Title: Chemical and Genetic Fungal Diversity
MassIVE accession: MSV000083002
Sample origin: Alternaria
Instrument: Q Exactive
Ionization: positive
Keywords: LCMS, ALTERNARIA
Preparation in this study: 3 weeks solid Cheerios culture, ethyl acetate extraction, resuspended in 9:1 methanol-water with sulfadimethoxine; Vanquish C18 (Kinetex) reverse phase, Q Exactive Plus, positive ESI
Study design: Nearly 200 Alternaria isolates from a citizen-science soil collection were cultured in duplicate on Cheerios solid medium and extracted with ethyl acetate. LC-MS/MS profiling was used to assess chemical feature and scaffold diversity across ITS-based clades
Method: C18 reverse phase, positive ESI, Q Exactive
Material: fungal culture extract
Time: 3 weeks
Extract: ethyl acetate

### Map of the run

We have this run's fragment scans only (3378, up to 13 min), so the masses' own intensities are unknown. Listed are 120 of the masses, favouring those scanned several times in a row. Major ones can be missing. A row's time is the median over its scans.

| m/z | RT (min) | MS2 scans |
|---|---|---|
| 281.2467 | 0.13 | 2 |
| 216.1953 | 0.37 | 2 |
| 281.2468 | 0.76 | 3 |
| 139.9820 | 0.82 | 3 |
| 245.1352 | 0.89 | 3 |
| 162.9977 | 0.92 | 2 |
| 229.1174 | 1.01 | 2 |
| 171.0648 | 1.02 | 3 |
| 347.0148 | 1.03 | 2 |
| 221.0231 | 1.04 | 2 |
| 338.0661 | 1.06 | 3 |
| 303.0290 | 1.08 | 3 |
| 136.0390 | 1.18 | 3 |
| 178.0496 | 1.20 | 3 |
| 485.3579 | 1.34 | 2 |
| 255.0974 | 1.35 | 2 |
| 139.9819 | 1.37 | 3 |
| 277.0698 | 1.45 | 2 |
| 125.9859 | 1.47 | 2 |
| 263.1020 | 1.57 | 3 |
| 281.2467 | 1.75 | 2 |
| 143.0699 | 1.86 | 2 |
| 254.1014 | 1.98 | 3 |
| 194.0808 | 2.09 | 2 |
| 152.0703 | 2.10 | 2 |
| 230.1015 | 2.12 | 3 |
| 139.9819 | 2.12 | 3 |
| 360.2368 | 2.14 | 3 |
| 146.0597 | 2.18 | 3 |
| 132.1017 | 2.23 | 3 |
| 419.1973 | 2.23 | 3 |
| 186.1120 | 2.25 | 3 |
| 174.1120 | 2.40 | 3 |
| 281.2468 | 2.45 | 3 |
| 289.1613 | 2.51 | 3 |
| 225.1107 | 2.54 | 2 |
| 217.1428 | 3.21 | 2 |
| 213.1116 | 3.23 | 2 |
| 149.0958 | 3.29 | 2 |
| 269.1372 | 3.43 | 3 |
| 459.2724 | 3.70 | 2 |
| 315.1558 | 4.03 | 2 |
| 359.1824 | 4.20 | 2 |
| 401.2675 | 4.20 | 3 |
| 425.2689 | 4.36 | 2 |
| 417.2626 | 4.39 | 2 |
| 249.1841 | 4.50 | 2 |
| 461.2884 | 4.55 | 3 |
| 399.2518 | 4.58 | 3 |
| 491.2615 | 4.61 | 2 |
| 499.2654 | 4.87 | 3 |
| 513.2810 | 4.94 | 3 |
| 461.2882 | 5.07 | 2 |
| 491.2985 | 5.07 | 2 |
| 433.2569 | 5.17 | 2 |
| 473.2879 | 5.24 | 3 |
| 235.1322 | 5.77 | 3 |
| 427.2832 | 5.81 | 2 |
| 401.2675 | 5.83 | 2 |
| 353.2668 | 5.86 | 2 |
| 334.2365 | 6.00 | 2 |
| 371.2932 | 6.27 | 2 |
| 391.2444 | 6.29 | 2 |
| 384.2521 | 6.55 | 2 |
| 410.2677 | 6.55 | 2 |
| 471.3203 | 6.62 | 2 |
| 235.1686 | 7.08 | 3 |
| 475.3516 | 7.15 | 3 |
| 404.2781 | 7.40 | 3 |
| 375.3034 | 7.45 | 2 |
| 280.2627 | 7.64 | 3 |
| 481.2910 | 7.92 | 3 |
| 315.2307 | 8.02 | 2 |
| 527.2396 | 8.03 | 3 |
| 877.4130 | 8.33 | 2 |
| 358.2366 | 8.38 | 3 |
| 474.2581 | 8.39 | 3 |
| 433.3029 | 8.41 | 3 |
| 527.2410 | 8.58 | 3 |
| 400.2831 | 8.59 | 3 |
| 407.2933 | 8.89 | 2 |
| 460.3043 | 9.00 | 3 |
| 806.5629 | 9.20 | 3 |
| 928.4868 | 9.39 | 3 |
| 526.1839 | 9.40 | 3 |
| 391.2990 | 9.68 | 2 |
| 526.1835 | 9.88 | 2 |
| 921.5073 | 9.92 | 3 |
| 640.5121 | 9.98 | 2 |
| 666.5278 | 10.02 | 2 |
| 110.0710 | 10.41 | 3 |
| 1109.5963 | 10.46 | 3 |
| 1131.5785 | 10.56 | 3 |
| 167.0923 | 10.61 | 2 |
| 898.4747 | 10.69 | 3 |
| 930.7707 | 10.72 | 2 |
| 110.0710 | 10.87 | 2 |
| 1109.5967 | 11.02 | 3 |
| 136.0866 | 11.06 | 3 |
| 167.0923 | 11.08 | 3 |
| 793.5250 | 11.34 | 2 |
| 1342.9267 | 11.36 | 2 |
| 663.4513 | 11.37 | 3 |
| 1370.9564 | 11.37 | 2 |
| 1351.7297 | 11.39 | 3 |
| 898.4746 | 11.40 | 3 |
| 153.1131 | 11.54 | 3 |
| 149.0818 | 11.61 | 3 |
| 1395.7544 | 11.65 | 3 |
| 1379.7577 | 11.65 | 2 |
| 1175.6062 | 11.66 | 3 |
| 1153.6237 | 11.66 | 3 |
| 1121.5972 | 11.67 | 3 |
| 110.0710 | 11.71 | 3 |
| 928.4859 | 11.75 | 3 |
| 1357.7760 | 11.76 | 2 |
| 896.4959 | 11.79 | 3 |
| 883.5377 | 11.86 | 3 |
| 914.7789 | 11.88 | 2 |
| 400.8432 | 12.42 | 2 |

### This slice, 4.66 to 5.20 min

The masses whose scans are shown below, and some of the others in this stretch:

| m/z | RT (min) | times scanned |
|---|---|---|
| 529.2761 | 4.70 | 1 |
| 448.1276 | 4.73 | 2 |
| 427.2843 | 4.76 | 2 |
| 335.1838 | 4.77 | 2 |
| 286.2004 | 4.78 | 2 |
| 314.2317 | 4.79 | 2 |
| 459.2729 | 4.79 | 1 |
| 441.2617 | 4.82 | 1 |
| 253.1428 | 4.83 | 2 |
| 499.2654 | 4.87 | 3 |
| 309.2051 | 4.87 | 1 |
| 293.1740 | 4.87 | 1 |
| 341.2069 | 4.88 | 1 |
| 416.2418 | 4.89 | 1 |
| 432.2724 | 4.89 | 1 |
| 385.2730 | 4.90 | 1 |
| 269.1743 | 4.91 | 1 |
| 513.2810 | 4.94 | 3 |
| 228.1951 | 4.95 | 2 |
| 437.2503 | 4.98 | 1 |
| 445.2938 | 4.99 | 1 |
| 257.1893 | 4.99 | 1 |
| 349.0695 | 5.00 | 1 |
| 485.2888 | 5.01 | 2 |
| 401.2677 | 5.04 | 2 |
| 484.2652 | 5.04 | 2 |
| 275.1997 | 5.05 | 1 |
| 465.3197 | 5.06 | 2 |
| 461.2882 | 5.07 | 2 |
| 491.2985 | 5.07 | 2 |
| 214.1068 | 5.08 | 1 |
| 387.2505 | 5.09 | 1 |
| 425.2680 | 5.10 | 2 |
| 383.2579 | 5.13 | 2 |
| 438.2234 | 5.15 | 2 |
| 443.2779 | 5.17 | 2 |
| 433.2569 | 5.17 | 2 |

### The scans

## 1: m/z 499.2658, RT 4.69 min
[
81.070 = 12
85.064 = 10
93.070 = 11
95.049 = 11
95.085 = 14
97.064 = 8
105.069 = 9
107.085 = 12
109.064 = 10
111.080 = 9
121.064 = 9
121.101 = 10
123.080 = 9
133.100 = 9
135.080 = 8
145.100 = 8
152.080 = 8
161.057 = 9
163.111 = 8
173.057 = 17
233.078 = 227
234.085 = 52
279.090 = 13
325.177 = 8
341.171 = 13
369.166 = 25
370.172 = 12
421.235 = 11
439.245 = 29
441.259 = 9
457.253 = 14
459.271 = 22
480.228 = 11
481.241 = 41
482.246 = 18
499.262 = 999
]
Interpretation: Likely formula C27H40O7 ([M+Na]+, ion C27H40NaO7+).
Fragment ions: 81.070 C6H9+; 85.064 C5H9O+; 93.070 C7H9+; 95.049 C6H7O+; 95.085 C7H11+; 107.085 C8H11+; 109.064 C7H9O+; 121.064 C8H9O+; 123.080 C8H11O+; 173.057 C9H10NaO2+; 233.078 C11H14NaO4+; 234.085 C11H15NaO4+•; 341.171 C19H26NaO4+; 369.166 C20H26NaO5+; 439.245 C25H36NaO5+ (C2H4O2 lost); 499.262 precursor

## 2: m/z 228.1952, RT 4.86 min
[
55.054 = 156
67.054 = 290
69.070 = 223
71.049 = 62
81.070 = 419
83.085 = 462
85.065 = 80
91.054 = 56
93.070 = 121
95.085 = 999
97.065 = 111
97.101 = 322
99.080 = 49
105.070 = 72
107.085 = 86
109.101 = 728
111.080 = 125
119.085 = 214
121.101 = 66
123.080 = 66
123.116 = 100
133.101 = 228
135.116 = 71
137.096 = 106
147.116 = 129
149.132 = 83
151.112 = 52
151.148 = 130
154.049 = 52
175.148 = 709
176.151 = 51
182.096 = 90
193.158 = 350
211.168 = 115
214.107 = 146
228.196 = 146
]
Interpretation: The ion is C13H26NO2+. Class: Fatty Acyls.
Fragment ions: 55.054 C4H7+; 67.054 C5H7+; 69.070 C5H9+; 71.049 C4H7O+; 81.070 C6H9+; 83.085 C6H11+; 85.065 C5H9O+; 91.054 C7H7+; 93.070 C7H9+; 95.085 C7H11+; 97.065 C6H9O+; 97.101 C7H13+; 99.080 C6H11O+; 105.070 C8H9+; 107.085 C8H11+; 109.101 C8H13+; 111.080 C7H11O+; 119.085 C9H11+; 123.080 C8H11O+; 123.116 C9H15+; 133.101 C10H13+; 135.116 C10H15+; 147.116 C11H15+; 149.132 C11H17+; 151.112 C10H15O+; 151.148 C11H19+ (C2H7NO2 lost); 175.148 C13H19+ (2 H2O + NH3 lost); 193.158 C13H21O+ (H2O + NH3 lost); 211.168 C13H23O2+ (NH3 lost); 228.196 precursor

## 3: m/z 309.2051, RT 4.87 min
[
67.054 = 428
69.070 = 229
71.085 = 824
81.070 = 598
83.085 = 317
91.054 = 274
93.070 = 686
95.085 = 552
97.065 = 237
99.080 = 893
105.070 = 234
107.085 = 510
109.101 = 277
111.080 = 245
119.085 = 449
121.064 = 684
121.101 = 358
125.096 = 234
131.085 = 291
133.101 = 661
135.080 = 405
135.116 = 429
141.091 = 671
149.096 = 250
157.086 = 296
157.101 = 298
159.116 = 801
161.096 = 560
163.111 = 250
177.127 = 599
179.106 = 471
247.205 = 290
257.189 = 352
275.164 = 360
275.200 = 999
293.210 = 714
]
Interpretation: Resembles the [M+H-2H2O]+ spectrum of FA 18:2;O3 (m/z 293.2111); the precursor differs by +O. (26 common, 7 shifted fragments) Ion formula C18H29O4+. The link is tentative.
Fragment ions: 67.054 C5H7+; 69.070 C5H9+; 81.070 C6H9+; 83.085 C6H11+; 91.054 C7H7+; 93.070 C7H9+; 95.085 C7H11+; 97.065 C6H9O+; 99.080 C6H11O+; 105.070 C8H9+; 107.085 C8H11+; 109.101 C8H13+; 111.080 C7H11O+; 119.085 C9H11+; 121.064 C8H9O+; 125.096 C8H13O+; 131.085 C10H11+; 133.101 C10H13+; 135.080 C9H11O+; 135.116 C10H15+; 141.091 C8H13O2+; 149.096 C10H13O+; 159.116 C12H15+; 161.096 C11H13O+; 163.111 C11H15O+; 177.127 C12H17O+; 179.106 C11H15O2+; 247.205 C17H27O+ (CH2O3 lost)

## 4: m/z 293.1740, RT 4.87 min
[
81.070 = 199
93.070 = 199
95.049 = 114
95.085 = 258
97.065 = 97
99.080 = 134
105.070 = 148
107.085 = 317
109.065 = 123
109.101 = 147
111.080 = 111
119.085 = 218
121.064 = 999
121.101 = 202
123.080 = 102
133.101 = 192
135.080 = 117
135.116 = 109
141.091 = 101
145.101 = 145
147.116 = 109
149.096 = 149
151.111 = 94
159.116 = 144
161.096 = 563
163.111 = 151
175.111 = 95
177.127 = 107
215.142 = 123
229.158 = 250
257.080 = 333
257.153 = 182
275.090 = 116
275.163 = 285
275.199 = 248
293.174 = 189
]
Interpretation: The ion is C17H25O4+.
Fragment ions: 81.070 C6H9+; 93.070 C7H9+; 95.049 C6H7O+; 95.085 C7H11+; 97.065 C6H9O+; 99.080 C6H11O+; 105.070 C8H9+; 107.085 C8H11+; 109.065 C7H9O+; 109.101 C8H13+; 111.080 C7H11O+; 119.085 C9H11+; 121.064 C8H9O+; 123.080 C8H11O+; 133.101 C10H13+; 135.080 C9H11O+; 135.116 C10H15+; 141.091 C8H13O2+; 145.101 C11H13+; 147.116 C11H15+; 149.096 C10H13O+; 151.111 C10H15O+; 159.116 C12H15+; 161.096 C11H13O+; 163.111 C11H15O+; 175.111 C12H15O+; 177.127 C12H17O+; 215.142 C15H19O+ (C2H6O3 lost); 229.158 C16H21O+ (CH2O2 + H2O lost); 257.153 C17H21O2+ (2 H2O lost); 275.163 C17H23O3+ (H2O lost); 293.174 precursor

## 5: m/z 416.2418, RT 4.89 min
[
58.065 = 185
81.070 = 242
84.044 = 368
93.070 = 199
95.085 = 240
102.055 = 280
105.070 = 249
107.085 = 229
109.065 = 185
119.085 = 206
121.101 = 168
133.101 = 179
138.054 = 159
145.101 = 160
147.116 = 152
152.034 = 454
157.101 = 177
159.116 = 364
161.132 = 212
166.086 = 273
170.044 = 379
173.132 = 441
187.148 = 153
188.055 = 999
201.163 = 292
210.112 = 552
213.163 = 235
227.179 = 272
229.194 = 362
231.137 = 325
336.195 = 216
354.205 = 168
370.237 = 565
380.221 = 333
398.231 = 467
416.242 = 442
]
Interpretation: Likely formula C24H33NO5 ([M+H]+, ion C24H34NO5+).
Fragment ions: 58.065 C3H8N+; 81.070 C6H9+; 84.044 C4H6NO+; 93.070 C7H9+; 95.085 C7H11+; 102.055 C4H8NO2+; 105.070 C8H9+; 107.085 C8H11+; 109.065 C7H9O+; 119.085 C9H11+; 133.101 C10H13+; 138.054 C7H8NO2+; 145.101 C11H13+; 147.116 C11H15+; 152.034 C7H6NO3+; 157.101 C12H13+; 159.116 C12H15+; 161.132 C12H17+; 166.086 C9H12NO2+; 170.044 C7H8NO4+; 173.132 C13H17+; 187.148 C14H19+; 188.055 C7H10NO5+; 201.163 C15H21+; 210.112 C11H16NO3+; 213.163 C16H21+; 227.179 C17H23+; 229.194 C17H25+; 231.137 C15H19O2+; 336.195 C22H26NO2+; 354.205 C22H28NO3+ (C2H6O2 lost); 370.237 C23H32NO3+ (CH2O2 lost); 380.221 C24H30NO3+ (2 H2O lost); 398.231 C24H32NO4+ (H2O lost); 416.242 precursor

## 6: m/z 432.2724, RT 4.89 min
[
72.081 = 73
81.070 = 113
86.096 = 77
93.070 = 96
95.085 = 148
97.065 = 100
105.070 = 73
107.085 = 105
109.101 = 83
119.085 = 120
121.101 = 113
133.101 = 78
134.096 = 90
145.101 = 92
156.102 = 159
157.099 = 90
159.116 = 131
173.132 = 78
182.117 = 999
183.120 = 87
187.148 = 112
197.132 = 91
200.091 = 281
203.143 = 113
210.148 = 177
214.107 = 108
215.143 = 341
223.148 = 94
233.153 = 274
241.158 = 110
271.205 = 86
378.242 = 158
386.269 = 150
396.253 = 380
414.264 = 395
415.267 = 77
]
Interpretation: Likely formula C25H37NO5 ([M+H]+, ion C25H38NO5+).
Fragment ions: 72.081 C4H10N+; 81.070 C6H9+; 86.096 C5H12N+; 93.070 C7H9+; 95.085 C7H11+; 97.065 C6H9O+; 105.070 C8H9+; 107.085 C8H11+; 109.101 C8H13+; 119.085 C9H11+; 133.101 C10H13+; 134.096 C9H12N+; 145.101 C11H13+; 156.102 C8H14NO2+; 159.116 C12H15+; 173.132 C13H17+; 182.117 C10H16NO2+; 187.148 C14H19+; 197.132 C15H17+; 200.091 C9H14NO4+; 203.143 C14H19O+; 210.148 C12H20NO2+; 214.107 C10H16NO4+; 215.143 C15H19O+; 223.148 C17H19+; 233.153 C15H21O2+; 241.158 C17H21O+; 271.205 C19H27O+; 378.242 C25H32NO2+ (3 H2O lost); 386.269 C24H36NO3+ (CH2O2 lost); 396.253 C25H34NO3+ (2 H2O lost); 414.264 C25H36NO4+ (H2O lost)

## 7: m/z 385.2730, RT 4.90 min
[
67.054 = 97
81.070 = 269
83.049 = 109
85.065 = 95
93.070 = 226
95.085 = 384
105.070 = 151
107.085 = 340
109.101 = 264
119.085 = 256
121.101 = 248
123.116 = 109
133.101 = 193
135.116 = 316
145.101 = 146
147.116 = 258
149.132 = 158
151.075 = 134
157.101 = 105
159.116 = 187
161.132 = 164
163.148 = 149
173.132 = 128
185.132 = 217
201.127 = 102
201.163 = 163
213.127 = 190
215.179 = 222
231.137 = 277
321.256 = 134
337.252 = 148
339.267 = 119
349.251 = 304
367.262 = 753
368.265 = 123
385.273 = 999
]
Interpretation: The ion is C25H37O3+.
Fragment ions: 67.054 C5H7+; 81.070 C6H9+; 83.049 C5H7O+; 85.065 C5H9O+; 93.070 C7H9+; 95.085 C7H11+; 105.070 C8H9+; 107.085 C8H11+; 109.101 C8H13+; 119.085 C9H11+; 123.116 C9H15+; 133.101 C10H13+; 135.116 C10H15+; 145.101 C11H13+; 147.116 C11H15+; 149.132 C11H17+; 151.075 C9H11O2+; 157.101 C12H13+; 159.116 C12H15+; 161.132 C12H17+; 163.148 C12H19+; 173.132 C13H17+; 185.132 C14H17+; 201.127 C14H17O+; 201.163 C15H21+; 213.127 C15H17O+; 215.179 C16H23+; 231.137 C15H19O2+; 321.256 C24H33+ (CH2O2 + H2O lost); 337.252 C24H33O+ (CH4O2 lost); 339.267 C24H35O+ (CH2O2 lost); 349.251 C25H33O+ (2 H2O lost); 367.262 C25H35O2+ (H2O lost); 385.273 precursor

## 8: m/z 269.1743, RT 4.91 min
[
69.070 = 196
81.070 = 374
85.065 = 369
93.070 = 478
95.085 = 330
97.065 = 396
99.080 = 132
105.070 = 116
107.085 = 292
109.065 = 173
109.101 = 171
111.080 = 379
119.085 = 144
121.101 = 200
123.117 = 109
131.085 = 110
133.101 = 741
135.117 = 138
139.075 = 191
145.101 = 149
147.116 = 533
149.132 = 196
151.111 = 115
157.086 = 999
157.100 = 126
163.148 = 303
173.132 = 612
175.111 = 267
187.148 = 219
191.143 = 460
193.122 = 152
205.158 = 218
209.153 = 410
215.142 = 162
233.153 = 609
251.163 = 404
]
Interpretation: The ion is C15H25O4+.
Fragment ions: 69.070 C5H9+; 81.070 C6H9+; 85.065 C5H9O+; 93.070 C7H9+; 95.085 C7H11+; 97.065 C6H9O+; 99.080 C6H11O+; 105.070 C8H9+; 107.085 C8H11+; 109.065 C7H9O+; 109.101 C8H13+; 111.080 C7H11O+; 119.085 C9H11+; 123.117 C9H15+; 131.085 C10H11+; 133.101 C10H13+; 135.117 C10H15+; 139.075 C8H11O2+; 145.101 C11H13+; 147.116 C11H15+; 149.132 C11H17+; 151.111 C10H15O+; 157.086 C8H13O3+; 157.100 C12H13+; 163.148 C12H19+; 173.132 C13H17+; 175.111 C12H15O+; 187.148 C14H19+; 191.143 C13H19O+ (C2H6O3 lost); 193.122 C12H17O2+ (C3H8O2 lost); 205.158 C14H21O+ (CH2O2 + H2O lost); 209.153 C13H21O2+ (C2H4O2 lost); 215.142 C15H19O+ (3 H2O lost); 233.153 C15H21O2+ (2 H2O lost); 251.163 C15H23O3+ (H2O lost)

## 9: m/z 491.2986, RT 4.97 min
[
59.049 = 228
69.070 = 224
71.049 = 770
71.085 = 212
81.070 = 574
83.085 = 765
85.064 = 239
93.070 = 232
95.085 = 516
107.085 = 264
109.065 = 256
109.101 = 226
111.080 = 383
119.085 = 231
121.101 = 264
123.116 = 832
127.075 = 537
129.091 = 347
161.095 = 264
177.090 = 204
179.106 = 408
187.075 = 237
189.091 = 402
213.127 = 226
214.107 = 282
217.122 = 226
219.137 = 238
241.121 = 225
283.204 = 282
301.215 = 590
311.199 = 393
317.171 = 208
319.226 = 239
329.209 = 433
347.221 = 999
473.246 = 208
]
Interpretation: The ion is C28H43O7+. This ion alone may not settle the call.
Fragment ions: 59.049 C3H7O+; 69.070 C5H9+; 71.049 C4H7O+; 71.085 C5H11+; 81.070 C6H9+; 83.085 C6H11+; 85.064 C5H9O+; 93.070 C7H9+; 95.085 C7H11+; 107.085 C8H11+; 109.065 C7H9O+; 109.101 C8H13+; 111.080 C7H11O+; 119.085 C9H11+; 123.116 C9H15+; 127.075 C7H11O2+; 129.091 C7H13O2+; 161.095 C11H13O+; 177.090 C11H13O2+; 179.106 C11H15O2+; 187.075 C12H11O2+; 189.091 C12H13O2+; 213.127 C15H17O+; 217.122 C14H17O2+; 219.137 C14H19O2+; 241.121 C16H17O2+; 283.204 C20H27O+; 301.215 C20H29O2+; 311.199 C21H27O2+; 319.226 C20H31O3+; 329.209 C21H29O3+; 347.221 C21H31O4+

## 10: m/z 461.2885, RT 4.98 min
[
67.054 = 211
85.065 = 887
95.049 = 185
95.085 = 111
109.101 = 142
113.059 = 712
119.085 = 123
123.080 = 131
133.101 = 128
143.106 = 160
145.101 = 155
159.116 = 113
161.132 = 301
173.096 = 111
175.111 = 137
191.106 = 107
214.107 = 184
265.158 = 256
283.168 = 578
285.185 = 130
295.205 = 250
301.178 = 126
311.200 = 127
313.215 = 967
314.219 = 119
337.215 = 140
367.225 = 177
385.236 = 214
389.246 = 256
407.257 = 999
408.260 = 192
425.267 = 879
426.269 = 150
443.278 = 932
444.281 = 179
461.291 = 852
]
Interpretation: The ion is C27H41O6+.
Fragment ions: 67.054 C5H7+; 85.065 C5H9O+; 95.049 C6H7O+; 95.085 C7H11+; 109.101 C8H13+; 113.059 C6H9O2+; 119.085 C9H11+; 123.080 C8H11O+; 133.101 C10H13+; 143.106 C8H15O2+; 145.101 C11H13+; 159.116 C12H15+; 161.132 C12H17+; 173.096 C12H13O+; 175.111 C12H15O+; 191.106 C12H15O2+; 283.168 C19H23O2+; 285.185 C19H25O2+; 295.205 C21H27O+; 301.178 C19H25O3+; 311.200 C21H27O2+; 313.215 C21H29O2+; 367.225 C24H31O3+; 385.236 C24H33O4+ (C3H8O2 lost); 389.246 C27H33O2+; 407.257 C27H35O3+ (3 H2O lost); 425.267 C27H37O4+ (2 H2O lost); 443.278 C27H39O5+ (H2O lost); 461.291 precursor

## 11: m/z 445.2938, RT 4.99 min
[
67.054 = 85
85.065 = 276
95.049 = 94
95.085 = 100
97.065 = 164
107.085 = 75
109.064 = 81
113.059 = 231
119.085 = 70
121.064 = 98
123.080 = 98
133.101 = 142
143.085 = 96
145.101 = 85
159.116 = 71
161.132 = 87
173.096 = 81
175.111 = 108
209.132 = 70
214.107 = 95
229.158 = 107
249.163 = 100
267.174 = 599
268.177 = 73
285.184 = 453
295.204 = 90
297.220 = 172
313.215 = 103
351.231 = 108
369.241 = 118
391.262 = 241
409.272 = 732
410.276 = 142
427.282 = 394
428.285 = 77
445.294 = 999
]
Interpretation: The ion is C27H41O5+.
Fragment ions: 67.054 C5H7+; 85.065 C5H9O+; 95.049 C6H7O+; 95.085 C7H11+; 97.065 C6H9O+; 107.085 C8H11+; 109.064 C7H9O+; 113.059 C6H9O2+; 119.085 C9H11+; 121.064 C8H9O+; 123.080 C8H11O+; 133.101 C10H13+; 143.085 C11H11+; 145.101 C11H13+; 159.116 C12H15+; 161.132 C12H17+; 173.096 C12H13O+; 175.111 C12H15O+; 209.132 C16H17+; 229.158 C16H21O+; 267.174 C19H23O+; 285.184 C19H25O2+; 295.204 C21H27O+; 297.220 C21H29O+; 313.215 C21H29O2+; 351.231 C24H31O2+; 369.241 C24H33O3+ (C3H8O2 lost); 391.262 C27H35O2+ (3 H2O lost); 409.272 C27H37O3+ (2 H2O lost); 427.282 C27H39O4+ (H2O lost); 445.294 precursor

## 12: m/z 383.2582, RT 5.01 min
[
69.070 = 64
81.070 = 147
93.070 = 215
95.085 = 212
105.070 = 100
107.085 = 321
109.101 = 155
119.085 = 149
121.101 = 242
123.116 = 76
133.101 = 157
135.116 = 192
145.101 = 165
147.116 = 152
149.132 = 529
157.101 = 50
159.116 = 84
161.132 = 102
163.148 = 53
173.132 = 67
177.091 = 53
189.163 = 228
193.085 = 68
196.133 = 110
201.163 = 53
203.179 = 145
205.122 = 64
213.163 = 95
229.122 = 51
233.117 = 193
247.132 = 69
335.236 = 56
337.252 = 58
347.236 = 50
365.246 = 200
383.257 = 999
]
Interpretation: The ion is C25H35O3+.
Fragment ions: 69.070 C5H9+; 81.070 C6H9+; 93.070 C7H9+; 95.085 C7H11+; 105.070 C8H9+; 107.085 C8H11+; 109.101 C8H13+; 119.085 C9H11+; 123.116 C9H15+; 133.101 C10H13+; 135.116 C10H15+; 145.101 C11H13+; 147.116 C11H15+; 149.132 C11H17+; 157.101 C12H13+; 159.116 C12H15+; 161.132 C12H17+; 163.148 C12H19+; 173.132 C13H17+; 177.091 C11H13O2+; 189.163 C14H21+; 193.085 C11H13O3+; 201.163 C15H21+; 203.179 C15H23+; 205.122 C13H17O2+; 213.163 C16H21+; 229.122 C15H17O2+; 233.117 C14H17O3+; 247.132 C15H19O3+; 335.236 C24H31O+ (CH4O2 lost); 337.252 C24H33O+ (CH2O2 lost); 347.236 C25H31O+ (2 H2O lost); 365.246 C25H33O2+ (H2O lost); 383.257 precursor

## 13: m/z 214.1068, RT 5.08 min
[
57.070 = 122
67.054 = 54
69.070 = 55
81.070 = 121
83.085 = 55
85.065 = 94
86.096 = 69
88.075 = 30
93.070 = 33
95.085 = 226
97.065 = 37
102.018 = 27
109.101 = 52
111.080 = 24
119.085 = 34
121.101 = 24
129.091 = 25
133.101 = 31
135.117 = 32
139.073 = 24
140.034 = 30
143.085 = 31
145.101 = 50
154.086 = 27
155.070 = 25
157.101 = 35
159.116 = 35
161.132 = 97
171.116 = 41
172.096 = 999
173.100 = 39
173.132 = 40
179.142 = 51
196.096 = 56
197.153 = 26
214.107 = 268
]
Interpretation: The ion is C10H16NO4+. May be an in-source fragment.
Fragment ions: 57.070 C4H9+; 67.054 C5H7+; 69.070 C5H9+; 81.070 C6H9+; 83.085 C6H11+; 85.065 C5H9O+; 86.096 C5H12N+; 95.085 C7H11+; 109.101 C8H13+; 172.096 C8H14NO3+ (C2H2O lost); 196.096 C10H14NO3+ (H2O lost); 214.107 precursor

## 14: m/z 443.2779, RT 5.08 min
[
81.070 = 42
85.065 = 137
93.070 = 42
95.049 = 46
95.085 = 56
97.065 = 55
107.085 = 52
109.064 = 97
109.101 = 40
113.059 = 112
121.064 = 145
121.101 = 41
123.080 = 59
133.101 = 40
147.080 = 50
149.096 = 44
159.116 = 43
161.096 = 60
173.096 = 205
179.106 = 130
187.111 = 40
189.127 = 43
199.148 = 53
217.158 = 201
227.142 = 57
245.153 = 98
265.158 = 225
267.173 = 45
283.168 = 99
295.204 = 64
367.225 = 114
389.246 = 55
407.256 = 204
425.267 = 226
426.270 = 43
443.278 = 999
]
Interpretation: The ion is C27H39O5+.
Fragment ions: 81.070 C6H9+; 85.065 C5H9O+; 93.070 C7H9+; 95.049 C6H7O+; 95.085 C7H11+; 97.065 C6H9O+; 107.085 C8H11+; 109.064 C7H9O+; 109.101 C8H13+; 113.059 C6H9O2+; 121.064 C8H9O+; 123.080 C8H11O+; 133.101 C10H13+; 147.080 C10H11O+; 149.096 C10H13O+; 159.116 C12H15+; 161.096 C11H13O+; 173.096 C12H13O+; 179.106 C11H15O2+; 187.111 C13H15O+; 189.127 C13H17O+; 199.148 C15H19+; 217.158 C15H21O+; 227.142 C16H19O+; 245.153 C16H21O2+; 265.158 C19H21O+; 267.173 C19H23O+; 283.168 C19H23O2+; 295.204 C21H27O+; 367.225 C24H31O3+ (C3H8O2 lost); 389.246 C27H33O2+ (3 H2O lost); 407.256 C27H35O3+ (2 H2O lost); 425.267 C27H37O4+ (H2O lost); 443.278 precursor

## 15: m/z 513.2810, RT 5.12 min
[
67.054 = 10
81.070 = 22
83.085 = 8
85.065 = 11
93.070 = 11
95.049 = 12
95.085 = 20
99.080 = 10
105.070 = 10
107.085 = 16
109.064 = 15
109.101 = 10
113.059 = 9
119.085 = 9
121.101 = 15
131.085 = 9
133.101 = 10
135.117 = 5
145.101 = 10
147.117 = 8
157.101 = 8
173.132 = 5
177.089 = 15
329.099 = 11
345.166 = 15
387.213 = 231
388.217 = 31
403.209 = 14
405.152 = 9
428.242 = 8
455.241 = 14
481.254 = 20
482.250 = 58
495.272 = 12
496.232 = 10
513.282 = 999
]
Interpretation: Likely formula C28H42O7 ([M+Na]+, ion C28H42NaO7+).
Fragment ions: 67.054 C5H7+; 81.070 C6H9+; 85.065 C5H9O+; 93.070 C7H9+; 95.049 C6H7O+; 95.085 C7H11+; 99.080 C6H11O+; 105.070 C8H9+; 107.085 C8H11+; 109.064 C7H9O+; 109.101 C8H13+; 133.101 C10H13+; 145.101 C11H13+; 177.089 C9H14NaO2+; 329.099 C16H18NaO6+; 345.166 C18H26NaO5+; 387.213 C21H32NaO5+; 403.209 C21H32NaO6+; 481.254 C27H38NaO6+ (CH4O lost); 495.272 C28H40NaO6+ (H2O lost); 513.282 precursor

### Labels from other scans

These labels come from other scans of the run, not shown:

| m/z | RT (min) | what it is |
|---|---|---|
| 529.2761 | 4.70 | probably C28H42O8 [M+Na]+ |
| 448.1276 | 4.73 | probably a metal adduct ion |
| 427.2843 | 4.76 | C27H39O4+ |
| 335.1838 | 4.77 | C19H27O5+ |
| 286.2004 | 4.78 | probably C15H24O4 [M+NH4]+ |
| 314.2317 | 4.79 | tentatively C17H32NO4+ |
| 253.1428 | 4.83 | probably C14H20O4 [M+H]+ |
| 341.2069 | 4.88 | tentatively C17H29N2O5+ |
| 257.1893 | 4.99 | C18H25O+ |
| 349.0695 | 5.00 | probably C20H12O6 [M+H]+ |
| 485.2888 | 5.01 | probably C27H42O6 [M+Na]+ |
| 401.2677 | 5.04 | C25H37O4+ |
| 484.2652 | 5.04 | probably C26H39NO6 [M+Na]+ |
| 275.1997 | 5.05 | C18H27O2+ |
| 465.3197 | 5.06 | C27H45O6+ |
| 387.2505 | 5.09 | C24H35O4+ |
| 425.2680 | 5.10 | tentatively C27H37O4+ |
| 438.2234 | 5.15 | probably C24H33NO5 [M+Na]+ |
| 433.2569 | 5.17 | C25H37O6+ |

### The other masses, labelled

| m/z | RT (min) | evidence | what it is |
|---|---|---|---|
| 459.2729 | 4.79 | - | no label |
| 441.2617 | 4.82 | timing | probably [M+H-2H2O]+ of the molecule that gives 499.2654 (C27H40O7) |
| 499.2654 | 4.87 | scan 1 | probably C27H40O7 [M+Na]+ |
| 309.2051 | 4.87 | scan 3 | C18H29O4+ |
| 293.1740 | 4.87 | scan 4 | C17H25O4+ |
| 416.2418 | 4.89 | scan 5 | probably C24H33NO5 [M+H]+ |
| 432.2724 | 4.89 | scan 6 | probably C25H37NO5 [M+H]+ |
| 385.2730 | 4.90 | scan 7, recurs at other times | C25H37O3+ (perhaps background, or a peak's tail) |
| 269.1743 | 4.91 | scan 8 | C15H25O4+ |
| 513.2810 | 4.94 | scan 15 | probably C28H42O7 [M+Na]+ |
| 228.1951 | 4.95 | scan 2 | C13H26NO2+ |
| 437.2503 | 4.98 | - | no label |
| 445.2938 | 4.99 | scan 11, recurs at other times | C27H41O5+ (perhaps background, or a peak's tail) |
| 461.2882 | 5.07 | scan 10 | C27H41O6+ |
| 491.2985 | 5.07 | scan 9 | probably C28H43O7+ |
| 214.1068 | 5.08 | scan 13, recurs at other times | C10H16NO4+ (perhaps background, or a peak's tail) |
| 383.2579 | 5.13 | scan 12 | C25H35O3+ |
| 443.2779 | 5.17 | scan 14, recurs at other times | C27H39O5+ (perhaps background, or a peak's tail) |

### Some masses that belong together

- At 4.87 min, 2 masses probably come from one molecule, C27H40O7: 499.2654 [M+Na]+ and 441.2617 [M+H-2H2O]+.